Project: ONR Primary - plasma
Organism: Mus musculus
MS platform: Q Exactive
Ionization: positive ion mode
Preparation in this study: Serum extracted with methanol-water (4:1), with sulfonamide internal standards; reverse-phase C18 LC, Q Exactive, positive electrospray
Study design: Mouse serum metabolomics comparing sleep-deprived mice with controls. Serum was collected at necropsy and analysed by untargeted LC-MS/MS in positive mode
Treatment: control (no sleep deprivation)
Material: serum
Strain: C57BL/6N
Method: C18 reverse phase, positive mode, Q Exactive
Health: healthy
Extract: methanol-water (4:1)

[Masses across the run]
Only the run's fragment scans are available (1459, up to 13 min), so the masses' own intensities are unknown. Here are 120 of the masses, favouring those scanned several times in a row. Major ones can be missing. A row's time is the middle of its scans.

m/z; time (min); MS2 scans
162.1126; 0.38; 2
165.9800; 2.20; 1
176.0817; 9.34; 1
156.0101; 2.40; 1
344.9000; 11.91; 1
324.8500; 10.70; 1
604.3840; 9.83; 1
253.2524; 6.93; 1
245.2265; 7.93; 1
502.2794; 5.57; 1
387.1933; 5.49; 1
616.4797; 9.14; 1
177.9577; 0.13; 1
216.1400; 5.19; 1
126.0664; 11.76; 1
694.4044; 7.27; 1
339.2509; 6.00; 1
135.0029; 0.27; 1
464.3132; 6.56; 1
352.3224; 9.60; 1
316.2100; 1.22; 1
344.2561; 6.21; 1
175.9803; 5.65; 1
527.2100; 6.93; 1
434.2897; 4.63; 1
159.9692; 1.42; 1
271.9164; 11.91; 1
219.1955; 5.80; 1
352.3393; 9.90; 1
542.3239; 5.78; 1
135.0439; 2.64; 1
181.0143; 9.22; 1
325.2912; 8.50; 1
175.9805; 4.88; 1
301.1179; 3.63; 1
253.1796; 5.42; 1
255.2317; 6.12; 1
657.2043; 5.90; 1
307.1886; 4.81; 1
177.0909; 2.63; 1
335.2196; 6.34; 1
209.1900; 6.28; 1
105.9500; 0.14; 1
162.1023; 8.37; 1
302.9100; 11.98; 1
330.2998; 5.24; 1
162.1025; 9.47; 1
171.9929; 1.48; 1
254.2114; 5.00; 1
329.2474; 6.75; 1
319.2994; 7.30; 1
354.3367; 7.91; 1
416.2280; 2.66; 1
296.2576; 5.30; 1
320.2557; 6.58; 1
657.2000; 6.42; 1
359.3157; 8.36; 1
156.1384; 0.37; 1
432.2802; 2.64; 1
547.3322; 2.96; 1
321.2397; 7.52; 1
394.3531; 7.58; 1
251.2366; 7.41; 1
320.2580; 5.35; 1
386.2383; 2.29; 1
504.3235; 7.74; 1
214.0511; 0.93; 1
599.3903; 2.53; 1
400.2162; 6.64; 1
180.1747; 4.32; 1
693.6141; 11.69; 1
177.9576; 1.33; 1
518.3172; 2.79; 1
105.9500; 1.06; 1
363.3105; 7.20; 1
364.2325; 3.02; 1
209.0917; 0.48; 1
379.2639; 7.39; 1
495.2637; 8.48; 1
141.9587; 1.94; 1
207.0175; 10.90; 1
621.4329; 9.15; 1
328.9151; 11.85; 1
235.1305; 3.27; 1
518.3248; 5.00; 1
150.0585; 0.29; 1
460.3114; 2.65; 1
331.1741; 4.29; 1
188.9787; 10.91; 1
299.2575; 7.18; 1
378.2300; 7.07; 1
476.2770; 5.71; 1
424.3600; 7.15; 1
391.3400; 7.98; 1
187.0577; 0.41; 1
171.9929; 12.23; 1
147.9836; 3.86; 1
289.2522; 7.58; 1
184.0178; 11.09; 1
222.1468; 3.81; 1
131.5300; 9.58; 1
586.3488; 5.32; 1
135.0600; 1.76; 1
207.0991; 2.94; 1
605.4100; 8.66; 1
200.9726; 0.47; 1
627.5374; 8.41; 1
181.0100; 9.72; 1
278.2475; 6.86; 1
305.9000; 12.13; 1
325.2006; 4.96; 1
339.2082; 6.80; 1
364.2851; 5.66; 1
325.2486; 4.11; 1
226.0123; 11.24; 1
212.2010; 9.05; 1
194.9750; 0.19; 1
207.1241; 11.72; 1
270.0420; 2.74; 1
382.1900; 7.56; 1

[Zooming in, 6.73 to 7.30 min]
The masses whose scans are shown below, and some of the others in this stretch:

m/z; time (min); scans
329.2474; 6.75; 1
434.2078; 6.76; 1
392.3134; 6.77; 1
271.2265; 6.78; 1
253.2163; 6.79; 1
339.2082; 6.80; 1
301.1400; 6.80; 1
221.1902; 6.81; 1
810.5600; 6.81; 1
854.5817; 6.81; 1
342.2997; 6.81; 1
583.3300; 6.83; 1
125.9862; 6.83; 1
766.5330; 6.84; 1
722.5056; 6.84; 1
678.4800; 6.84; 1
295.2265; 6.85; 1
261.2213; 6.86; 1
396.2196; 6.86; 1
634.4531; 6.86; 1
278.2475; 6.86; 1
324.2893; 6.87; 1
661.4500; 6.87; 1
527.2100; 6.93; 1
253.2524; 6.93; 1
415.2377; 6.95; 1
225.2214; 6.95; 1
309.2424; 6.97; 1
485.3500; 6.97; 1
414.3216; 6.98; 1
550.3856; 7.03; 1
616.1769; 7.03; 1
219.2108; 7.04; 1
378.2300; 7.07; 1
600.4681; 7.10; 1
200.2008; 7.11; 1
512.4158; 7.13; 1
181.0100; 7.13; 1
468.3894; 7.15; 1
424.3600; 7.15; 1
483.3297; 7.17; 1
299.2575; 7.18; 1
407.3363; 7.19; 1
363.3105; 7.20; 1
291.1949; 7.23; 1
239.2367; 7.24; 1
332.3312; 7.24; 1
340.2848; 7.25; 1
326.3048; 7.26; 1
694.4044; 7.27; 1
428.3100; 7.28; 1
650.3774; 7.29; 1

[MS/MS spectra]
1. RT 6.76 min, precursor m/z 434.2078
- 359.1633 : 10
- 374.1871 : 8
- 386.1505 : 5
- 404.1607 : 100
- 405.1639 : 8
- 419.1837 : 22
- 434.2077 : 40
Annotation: Formula candidates: C25H28N3O4+ 0.83. Top candidate: [M+H]+ of C25H27N3O4. Under C25H28N3O4+: assigned product ions: 404.1607 C23H22N3O4+, 386.1505 C23H20N3O3+, 374.1871 C23H24N3O2+, 359.1633 C24H23O3+.

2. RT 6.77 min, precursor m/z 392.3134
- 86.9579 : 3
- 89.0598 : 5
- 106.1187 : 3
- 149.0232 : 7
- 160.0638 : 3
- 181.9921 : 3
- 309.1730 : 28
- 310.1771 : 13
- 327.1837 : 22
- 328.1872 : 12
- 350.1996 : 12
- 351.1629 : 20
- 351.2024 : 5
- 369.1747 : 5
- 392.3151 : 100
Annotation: The ion is C22H43NNaO3+. Another ion of the same compound would help confirm this. Some main peaks are unassigned, so the spectrum may be mixed.

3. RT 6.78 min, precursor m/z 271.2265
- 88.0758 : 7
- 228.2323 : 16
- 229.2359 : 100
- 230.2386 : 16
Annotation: The ion is C16H31O3+. A better scan would help confirm this. Some main peaks are unassigned, so the spectrum may be mixed.

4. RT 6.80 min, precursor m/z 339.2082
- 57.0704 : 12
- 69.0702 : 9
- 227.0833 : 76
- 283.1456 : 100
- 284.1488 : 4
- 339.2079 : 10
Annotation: Neutral losses: C4H8 to 283.1456. By mass alone: 69.0702 C5H9+, 57.0704 C4H9+. Formula candidates: C19H32O3P+ 0.22; C20H32ClO2+ 0.11.

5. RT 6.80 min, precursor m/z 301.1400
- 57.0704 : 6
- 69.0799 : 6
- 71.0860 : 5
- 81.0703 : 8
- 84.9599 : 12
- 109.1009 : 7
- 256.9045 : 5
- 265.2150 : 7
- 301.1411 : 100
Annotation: Best ion formula, uncertain: C16H22NaO4+. A better scan would help confirm this.

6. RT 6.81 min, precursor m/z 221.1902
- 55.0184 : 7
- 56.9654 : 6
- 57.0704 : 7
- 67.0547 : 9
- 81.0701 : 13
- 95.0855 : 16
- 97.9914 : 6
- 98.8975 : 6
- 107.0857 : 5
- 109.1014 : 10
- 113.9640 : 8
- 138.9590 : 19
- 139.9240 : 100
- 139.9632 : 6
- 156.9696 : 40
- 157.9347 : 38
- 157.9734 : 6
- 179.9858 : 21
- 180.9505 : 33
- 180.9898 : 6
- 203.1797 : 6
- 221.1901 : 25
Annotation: C15H25O+; most likely C15H24O as [M+H]+. No structure assigned. Some main peaks are unassigned, so the spectrum may be mixed.

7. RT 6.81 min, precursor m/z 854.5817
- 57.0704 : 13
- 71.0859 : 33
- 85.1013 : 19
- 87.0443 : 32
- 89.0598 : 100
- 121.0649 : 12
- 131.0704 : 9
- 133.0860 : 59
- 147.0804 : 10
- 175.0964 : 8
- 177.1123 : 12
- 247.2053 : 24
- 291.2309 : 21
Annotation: Tentatively CCCCCCCCCc1ccc(OCCOCCOCCOCCOCCOCCOCCOCCOCCOCCOCCOCCOCCOCCO)cc1 or a related isomer (C43H80O15, [M+NH4]+). Estimated probability 0.52. Likely class: Phenol ethers.
Peaks:
291.2309 C19H31O2+
247.2053 C17H27O+
177.1123 C8H17O4+
175.0964 C8H15O4+
147.0804 C10H11O+
133.0860 C6H13O3+
131.0704 C6H11O3+
121.0649 C8H9O+
89.0598 C4H9O2+
87.0443 C4H7O2+
85.1013 C6H13+
71.0859 C5H11+
57.0704 C4H9+
Structure candidates for C43H80O15 [M+NH4]+, most likely first:
CCCCCCCCCc1ccc(OCCOCCOCCOCCOCCOCCOCCOCCOCCOCCOCCOCCOCCOCCO)cc1: 33%
CCC(C)CCC(CC)c1ccc(OCCOCCOCCOCCOCCOCCOCCOCCOCCOCCOCCOCCOCCOCCO)cc1: 6%
CCCCCCC(C)(C)c1ccc(OCCOCCOCCOCCOCCOCCOCCOCCOCCOCCOCCOCCOCCOCCO)cc1: 4%
something else: 57%

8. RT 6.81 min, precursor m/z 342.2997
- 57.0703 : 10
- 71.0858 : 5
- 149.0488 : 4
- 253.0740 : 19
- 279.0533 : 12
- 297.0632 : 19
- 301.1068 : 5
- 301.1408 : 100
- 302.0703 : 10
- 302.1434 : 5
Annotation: Best ion formula, uncertain: C20H40NO3+. Another ion of the same compound would help confirm this. Some main peaks are unassigned, so the spectrum may be mixed.

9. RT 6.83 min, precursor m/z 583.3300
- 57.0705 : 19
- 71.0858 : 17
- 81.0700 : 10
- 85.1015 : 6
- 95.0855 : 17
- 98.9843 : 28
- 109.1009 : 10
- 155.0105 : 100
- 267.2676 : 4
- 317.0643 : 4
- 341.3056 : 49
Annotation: By mass alone: 109.1009 C8H13+, 95.0855 C7H11+, 85.1015 C6H13+, 81.0700 C6H9+, 71.0858 C5H11+, 57.0705 C4H9+. Formula candidates: C25H52NaO13+ 0.16.

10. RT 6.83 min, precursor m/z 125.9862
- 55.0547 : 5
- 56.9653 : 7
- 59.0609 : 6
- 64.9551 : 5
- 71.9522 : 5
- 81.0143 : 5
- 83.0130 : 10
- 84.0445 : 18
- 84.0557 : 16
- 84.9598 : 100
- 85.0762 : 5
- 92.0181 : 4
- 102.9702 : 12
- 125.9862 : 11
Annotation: Likely inorganic or metal-containing ion. A better scan would help confirm this. Estimated probability 0.78.

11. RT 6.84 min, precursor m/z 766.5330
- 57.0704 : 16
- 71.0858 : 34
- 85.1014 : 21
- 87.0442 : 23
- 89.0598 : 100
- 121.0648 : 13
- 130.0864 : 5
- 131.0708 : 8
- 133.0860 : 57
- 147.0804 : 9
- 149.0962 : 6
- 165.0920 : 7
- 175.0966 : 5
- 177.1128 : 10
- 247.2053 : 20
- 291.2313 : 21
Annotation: Tentatively CCCCCCCCCc1ccc(OCCOCCOCCOCCOCCOCCOCCOCCOCCOCCOCCOCCO)cc1 or a related isomer (C39H72O13, [M+NH4]+). Estimated probability 0.52.
Peaks:
291.2313 C19H31O2+
247.2053 C17H27O+
177.1128 C8H17O4+
175.0966 C8H15O4+
165.0920 C10H13O2+
149.0962 C10H13O+
147.0804 C10H11O+
133.0860 C6H13O3+
131.0708 C6H11O3+
121.0648 C8H9O+
89.0598 C4H9O2+
87.0442 C4H7O2+
85.1014 C6H13+
71.0858 C5H11+
57.0704 C4H9+
Structure candidates for C39H72O13 [M+NH4]+, most likely first:
CCCCCCCCCc1ccc(OCCOCCOCCOCCOCCOCCOCCOCCOCCOCCOCCOCCO)cc1: 33%
CCCCCCC(C)(C)c1ccc(OCCOCCOCCOCCOCCOCCOCCOCCOCCOCCOCCOCCO)cc1: 4%
something else: 63%

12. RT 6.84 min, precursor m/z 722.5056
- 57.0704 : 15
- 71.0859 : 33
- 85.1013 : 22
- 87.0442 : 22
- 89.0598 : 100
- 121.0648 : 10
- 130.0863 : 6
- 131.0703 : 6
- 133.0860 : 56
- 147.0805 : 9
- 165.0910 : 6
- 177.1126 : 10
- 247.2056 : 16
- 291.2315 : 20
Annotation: Tentatively CCCCCCCCCc1ccc(OCCOCCOCCOCCOCCOCCOCCOCCOCCOCCOCCO)cc1 or a related isomer (C37H68O12, [M+NH4]+). Estimated probability 0.53. Likely class: Phenol ethers.
Peaks:
291.2315 C19H31O2+
247.2056 C17H27O+
177.1126 C8H17O4+
165.0910 C10H13O2+
147.0805 C10H11O+
133.0860 C6H13O3+
131.0703 C6H11O3+
121.0648 C8H9O+
89.0598 C4H9O2+
87.0442 C4H7O2+
85.1013 C6H13+
71.0859 C5H11+
57.0704 C4H9+
Structure candidates for C37H68O12 [M+NH4]+, most likely first:
CCCCCCCCCc1ccc(OCCOCCOCCOCCOCCOCCOCCOCCOCCOCCOCCO)cc1: 37%
CCCCCCC(C)(C)c1ccc(OCCOCCOCCOCCOCCOCCOCCOCCOCCOCCOCCO)cc1: 11%
CCC(C)CCC(CC)c1ccc(OCCOCCOCCOCCOCCOCCOCCOCCOCCOCCOCCO)cc1: 6%
something else: 46%

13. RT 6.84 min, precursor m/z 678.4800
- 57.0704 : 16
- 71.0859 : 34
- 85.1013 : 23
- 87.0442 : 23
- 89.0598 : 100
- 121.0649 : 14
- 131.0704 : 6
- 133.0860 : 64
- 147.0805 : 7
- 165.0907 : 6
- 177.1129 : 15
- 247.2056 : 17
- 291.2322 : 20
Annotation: C35H68NO11+; most likely C35H64O11 as [M+NH4]+. No structure assigned. Estimated probability 0.99. Likely class: Phenol ethers.
Peaks:
291.2322 C19H31O2+
247.2056 C17H27O+
177.1129 C8H17O4+
165.0907 C10H13O2+
147.0805 C10H11O+
133.0860 C6H13O3+
131.0704 C6H11O3+
121.0649 C8H9O+
89.0598 C4H9O2+
87.0442 C4H7O2+
85.1013 C6H13+
71.0859 C5H11+
57.0704 C4H9+
Structure candidates for C35H64O11 [M+NH4]+, most likely first:
CCCCCCCCCc1ccc(OCCOCCOCCOCCOCCOCCOCCOCCOCCOCCO)cc1: 29%
CCCCCCC(C)(C)c1ccc(OCCOCCOCCOCCOCCOCCOCCOCCOCCOCCO)cc1: 14%
CC(C)C(C)CC(C)(C)c1ccc(OCCOCCOCCOCCOCCOCCOCCOCCOCCOCCO)cc1: 6%
CC(C)CCCCCCc1ccc(OCCOCCOCCOCCOCCOCCOCCOCCOCCOCCO)cc1: 3%
something else: 48%

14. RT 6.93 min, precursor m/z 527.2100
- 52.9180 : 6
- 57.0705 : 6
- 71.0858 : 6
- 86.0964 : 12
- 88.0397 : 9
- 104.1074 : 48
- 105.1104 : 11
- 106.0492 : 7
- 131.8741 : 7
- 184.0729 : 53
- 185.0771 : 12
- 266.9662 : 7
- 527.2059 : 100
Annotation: By mass alone: 106.0492 C3H8NO3+, 104.1074 C5H14NO+, 88.0397 C3H6NO2+, 86.0964 C5H12N+, 71.0858 C5H11+, 57.0705 C4H9+. Often a marker: 104.1074 (choline); isomers are possible.

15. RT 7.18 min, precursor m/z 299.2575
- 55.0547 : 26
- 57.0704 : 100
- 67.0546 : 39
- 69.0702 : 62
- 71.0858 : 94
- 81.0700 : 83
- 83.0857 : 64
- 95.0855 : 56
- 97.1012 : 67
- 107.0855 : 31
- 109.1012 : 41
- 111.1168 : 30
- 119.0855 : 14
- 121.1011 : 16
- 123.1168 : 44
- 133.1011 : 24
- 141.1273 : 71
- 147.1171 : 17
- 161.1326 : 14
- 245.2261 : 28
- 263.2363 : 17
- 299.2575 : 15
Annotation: The ion is C18H35O3+. Estimated probability 1.00. Likely class: Fatty Acyls.
Peaks:
299.2575 precursor
263.2363 C18H31O+ (2 H2O lost)
245.2261 C18H29+ (3 H2O lost)
161.1326 C12H17+
147.1171 C11H15+
141.1273 C9H17O+
133.1011 C10H13+
123.1168 C9H15+
121.1011 C9H13+
119.0855 C9H11+
111.1168 C8H15+
109.1012 C8H13+
107.0855 C8H11+
97.1012 C7H13+
95.0855 C7H11+
83.0857 C6H11+
81.0700 C6H9+
71.0858 C5H11+
69.0702 C5H9+
67.0546 C5H7+
57.0704 C4H9+
55.0547 C4H7+

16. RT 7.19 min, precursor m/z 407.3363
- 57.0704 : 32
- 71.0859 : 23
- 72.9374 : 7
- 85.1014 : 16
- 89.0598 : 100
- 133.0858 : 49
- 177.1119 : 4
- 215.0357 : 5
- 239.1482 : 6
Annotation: [M+H]+ of C22H46O6. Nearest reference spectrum Laureth-5, CCCCCCCCCCCCOCCOCCOCCOCCOCCO; the fit is partial, so an isomer is as likely. Chain, branch and double-bond positions are not determined. Belongs to Organic oxygen compounds / Organooxygen compounds.
Peaks:
239.1482 C10H23O6+
85.1014 C6H13+
71.0859 C5H11+
57.0704 C4H9+

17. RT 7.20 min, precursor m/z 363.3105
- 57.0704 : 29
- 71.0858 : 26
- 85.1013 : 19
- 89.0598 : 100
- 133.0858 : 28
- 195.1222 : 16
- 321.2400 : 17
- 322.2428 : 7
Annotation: Tentative: 3,6,9,12-Tetraoxatetracosan-1-ol (C20H42O5, [M+H]+), CCCCCCCCCCCCOCCOCCOCCOCCO, or a close isomer. Chain, branch and double-bond positions are not determined.
Peaks:
195.1222 C8H19O5+
85.1013 C6H13+
71.0858 C5H11+
57.0704 C4H9+

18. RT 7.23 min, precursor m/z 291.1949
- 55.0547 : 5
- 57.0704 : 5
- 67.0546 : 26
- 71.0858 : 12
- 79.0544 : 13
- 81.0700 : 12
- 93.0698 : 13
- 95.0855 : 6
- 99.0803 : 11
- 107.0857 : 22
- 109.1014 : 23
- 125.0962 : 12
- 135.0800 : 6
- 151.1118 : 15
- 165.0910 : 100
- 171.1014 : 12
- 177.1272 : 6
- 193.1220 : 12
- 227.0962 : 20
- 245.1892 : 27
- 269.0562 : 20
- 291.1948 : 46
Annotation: The ion is C18H27O3+. Estimated probability 1.00.
Peaks:
291.1948 precursor
245.1892 C17H25O+ (CH2O2 lost)
193.1220 C12H17O2+ (C6H10O lost)
177.1272 C12H17O+
171.1014 C9H15O3+
165.0910 C10H13O2+
151.1118 C10H15O+
135.0800 C9H11O+
125.0962 C8H13O+
109.1014 C8H13+
107.0857 C8H11+
99.0803 C6H11O+
95.0855 C7H11+
93.0698 C7H9+
81.0700 C6H9+
79.0544 C6H7+
71.0858 C5H11+
67.0546 C5H7+
57.0704 C4H9+
55.0547 C4H7+

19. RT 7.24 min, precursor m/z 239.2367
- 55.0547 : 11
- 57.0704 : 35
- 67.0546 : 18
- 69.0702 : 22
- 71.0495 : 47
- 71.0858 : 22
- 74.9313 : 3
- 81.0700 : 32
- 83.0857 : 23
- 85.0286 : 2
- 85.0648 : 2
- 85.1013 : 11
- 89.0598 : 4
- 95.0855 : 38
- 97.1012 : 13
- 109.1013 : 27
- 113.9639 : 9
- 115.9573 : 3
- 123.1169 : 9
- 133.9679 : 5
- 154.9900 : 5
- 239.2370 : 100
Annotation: The ion is C16H31O+. Estimated probability 1.00. Likely class: Fatty Acyls.
Peaks:
239.2370 precursor
123.1169 C9H15+
109.1013 C8H13+
97.1012 C7H13+
95.0855 C7H11+
85.1013 C6H13+
85.0648 C5H9O+
83.0857 C6H11+
81.0700 C6H9+
71.0858 C5H11+
71.0495 C4H7O+
69.0702 C5H9+
67.0546 C5H7+
57.0704 C4H9+
55.0547 C4H7+

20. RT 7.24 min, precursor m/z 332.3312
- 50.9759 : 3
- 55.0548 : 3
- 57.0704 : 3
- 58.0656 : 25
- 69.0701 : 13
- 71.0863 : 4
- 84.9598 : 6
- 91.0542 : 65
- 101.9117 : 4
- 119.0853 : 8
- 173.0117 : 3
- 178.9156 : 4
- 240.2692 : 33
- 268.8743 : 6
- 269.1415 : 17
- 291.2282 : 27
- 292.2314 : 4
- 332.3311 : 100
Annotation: The ion is C23H42N+. Estimated probability 1.00. Likely class: Benzene and substituted derivatives.
Peaks:
332.3311 precursor
240.2692 C16H34N+ (C7H8 lost)
119.0853 C9H11+
91.0542 C7H7+
71.0863 C5H11+
69.0701 C5H9+
58.0656 C3H8N+
57.0704 C4H9+
55.0548 C4H7+

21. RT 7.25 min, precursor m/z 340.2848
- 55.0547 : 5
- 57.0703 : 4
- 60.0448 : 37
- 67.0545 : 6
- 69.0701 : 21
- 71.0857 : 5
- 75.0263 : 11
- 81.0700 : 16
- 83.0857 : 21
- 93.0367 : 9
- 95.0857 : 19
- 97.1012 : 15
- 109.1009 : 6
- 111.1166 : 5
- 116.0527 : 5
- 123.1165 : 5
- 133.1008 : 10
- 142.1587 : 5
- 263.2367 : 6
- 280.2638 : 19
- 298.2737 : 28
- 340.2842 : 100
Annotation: The ion is C20H38NO3+. Estimated probability 1.00.
Peaks:
340.2842 precursor
298.2737 C18H36NO2+ (C2H2O lost)
280.2638 C18H34NO+ (C2H4O2 lost)
263.2367 C18H31O+ (C2H7NO2 lost)
142.1587 C9H20N+
133.1008 C10H13+
123.1165 C9H15+
111.1166 C8H15+
109.1009 C8H13+
97.1012 C7H13+
95.0857 C7H11+
83.0857 C6H11+
81.0700 C6H9+
71.0857 C5H11+
69.0701 C5H9+
67.0545 C5H7+
60.0448 C2H6NO+
57.0703 C4H9+
55.0547 C4H7+

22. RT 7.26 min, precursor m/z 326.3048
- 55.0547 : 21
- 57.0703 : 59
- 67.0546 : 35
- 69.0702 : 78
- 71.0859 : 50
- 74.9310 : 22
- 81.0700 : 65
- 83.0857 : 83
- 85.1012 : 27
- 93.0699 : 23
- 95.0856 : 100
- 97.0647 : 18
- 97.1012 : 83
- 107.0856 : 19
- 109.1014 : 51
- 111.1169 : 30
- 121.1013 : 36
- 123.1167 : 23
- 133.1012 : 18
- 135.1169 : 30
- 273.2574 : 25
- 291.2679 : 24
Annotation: The ion is C20H40NO2+. Estimated probability 1.00.
Peaks:
291.2679 C20H35O+ (H2O + NH3 lost)
273.2574 C20H33+ (2 H2O + NH3 lost)
135.1169 C10H15+
133.1012 C10H13+
123.1167 C9H15+
121.1013 C9H13+
111.1169 C8H15+
109.1014 C8H13+
107.0856 C8H11+
97.1012 C7H13+
97.0647 C6H9O+
95.0856 C7H11+
93.0699 C7H9+
85.1012 C6H13+
83.0857 C6H11+
81.0700 C6H9+
71.0859 C5H11+
69.0702 C5H9+
67.0546 C5H7+
57.0703 C4H9+
55.0547 C4H7+

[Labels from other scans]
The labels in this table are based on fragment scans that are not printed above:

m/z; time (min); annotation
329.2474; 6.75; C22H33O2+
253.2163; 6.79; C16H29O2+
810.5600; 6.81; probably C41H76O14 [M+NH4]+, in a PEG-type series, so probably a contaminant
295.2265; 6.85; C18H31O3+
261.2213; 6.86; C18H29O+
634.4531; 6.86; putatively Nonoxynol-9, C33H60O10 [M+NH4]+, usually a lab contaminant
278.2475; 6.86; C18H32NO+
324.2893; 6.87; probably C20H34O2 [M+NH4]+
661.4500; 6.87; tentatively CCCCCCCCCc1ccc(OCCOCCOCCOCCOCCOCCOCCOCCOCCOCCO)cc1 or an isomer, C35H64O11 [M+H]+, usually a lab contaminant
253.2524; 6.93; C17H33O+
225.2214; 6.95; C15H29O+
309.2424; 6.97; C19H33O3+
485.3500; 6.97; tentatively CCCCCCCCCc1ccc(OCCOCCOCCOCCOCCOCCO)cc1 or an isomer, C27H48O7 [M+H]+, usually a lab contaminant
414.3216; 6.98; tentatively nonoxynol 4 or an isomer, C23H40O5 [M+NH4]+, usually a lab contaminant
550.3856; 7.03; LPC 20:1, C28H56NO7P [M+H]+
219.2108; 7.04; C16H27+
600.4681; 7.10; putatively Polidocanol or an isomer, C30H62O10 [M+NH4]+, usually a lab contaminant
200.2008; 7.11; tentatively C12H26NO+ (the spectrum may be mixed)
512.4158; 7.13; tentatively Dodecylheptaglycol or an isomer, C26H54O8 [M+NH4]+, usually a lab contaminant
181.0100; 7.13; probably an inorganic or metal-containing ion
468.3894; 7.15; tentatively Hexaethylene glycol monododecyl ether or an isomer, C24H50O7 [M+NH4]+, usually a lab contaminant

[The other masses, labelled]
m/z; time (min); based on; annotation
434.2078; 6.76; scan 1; not assigned
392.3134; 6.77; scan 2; probably C22H43NNaO3+ (the spectrum may be mixed)
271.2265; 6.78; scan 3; probably C16H31O3+ (the spectrum may be mixed)
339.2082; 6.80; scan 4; not assigned
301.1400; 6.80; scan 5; tentatively C16H22NaO4+
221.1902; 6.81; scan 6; probably C15H24O [M+H]+ (the spectrum may be mixed)
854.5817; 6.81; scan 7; tentatively CCCCCCCCCc1ccc(OCCOCCOCCOCCOCCOCCOCCOCCOCCOCCOCCOCCOCCOCCO)cc1 or an isomer, C43H80O15 [M+NH4]+, usually a lab contaminant
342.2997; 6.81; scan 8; tentatively C20H40NO3+ (the spectrum may be mixed)
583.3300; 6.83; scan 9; not assigned
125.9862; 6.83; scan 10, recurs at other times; probably an inorganic or metal-containing ion (perhaps background, or a peak's tail)
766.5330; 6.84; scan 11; tentatively CCCCCCCCCc1ccc(OCCOCCOCCOCCOCCOCCOCCOCCOCCOCCOCCOCCO)cc1 or an isomer, C39H72O13 [M+NH4]+, usually a lab contaminant
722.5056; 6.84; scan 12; tentatively CCCCCCCCCc1ccc(OCCOCCOCCOCCOCCOCCOCCOCCOCCOCCOCCO)cc1 or an isomer, C37H68O12 [M+NH4]+, usually a lab contaminant
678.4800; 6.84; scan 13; probably C35H64O11 [M+NH4]+, in a PEG-type series, so probably a contaminant
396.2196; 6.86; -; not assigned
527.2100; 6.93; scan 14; not assigned
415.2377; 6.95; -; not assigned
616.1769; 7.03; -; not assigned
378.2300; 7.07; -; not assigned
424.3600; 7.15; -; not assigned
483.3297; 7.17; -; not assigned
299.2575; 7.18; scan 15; C18H35O3+
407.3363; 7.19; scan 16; tentatively Laureth-5 or an isomer, C22H46O6 [M+H]+, usually a lab contaminant
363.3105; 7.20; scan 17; tentatively 3,6,9,12-Tetraoxatetracosan-1-ol or an isomer, C20H42O5 [M+H]+, usually a lab contaminant
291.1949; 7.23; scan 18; C18H27O3+
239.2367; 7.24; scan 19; C16H31O+
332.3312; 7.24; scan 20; C23H42N+
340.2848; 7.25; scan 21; C20H38NO3+
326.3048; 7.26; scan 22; C20H40NO2+
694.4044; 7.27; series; probably a PEG-type polymer or detergent, one of a series with steps of C2H4O
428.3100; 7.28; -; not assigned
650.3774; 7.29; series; probably a PEG-type polymer or detergent, one of a series with steps of C2H4O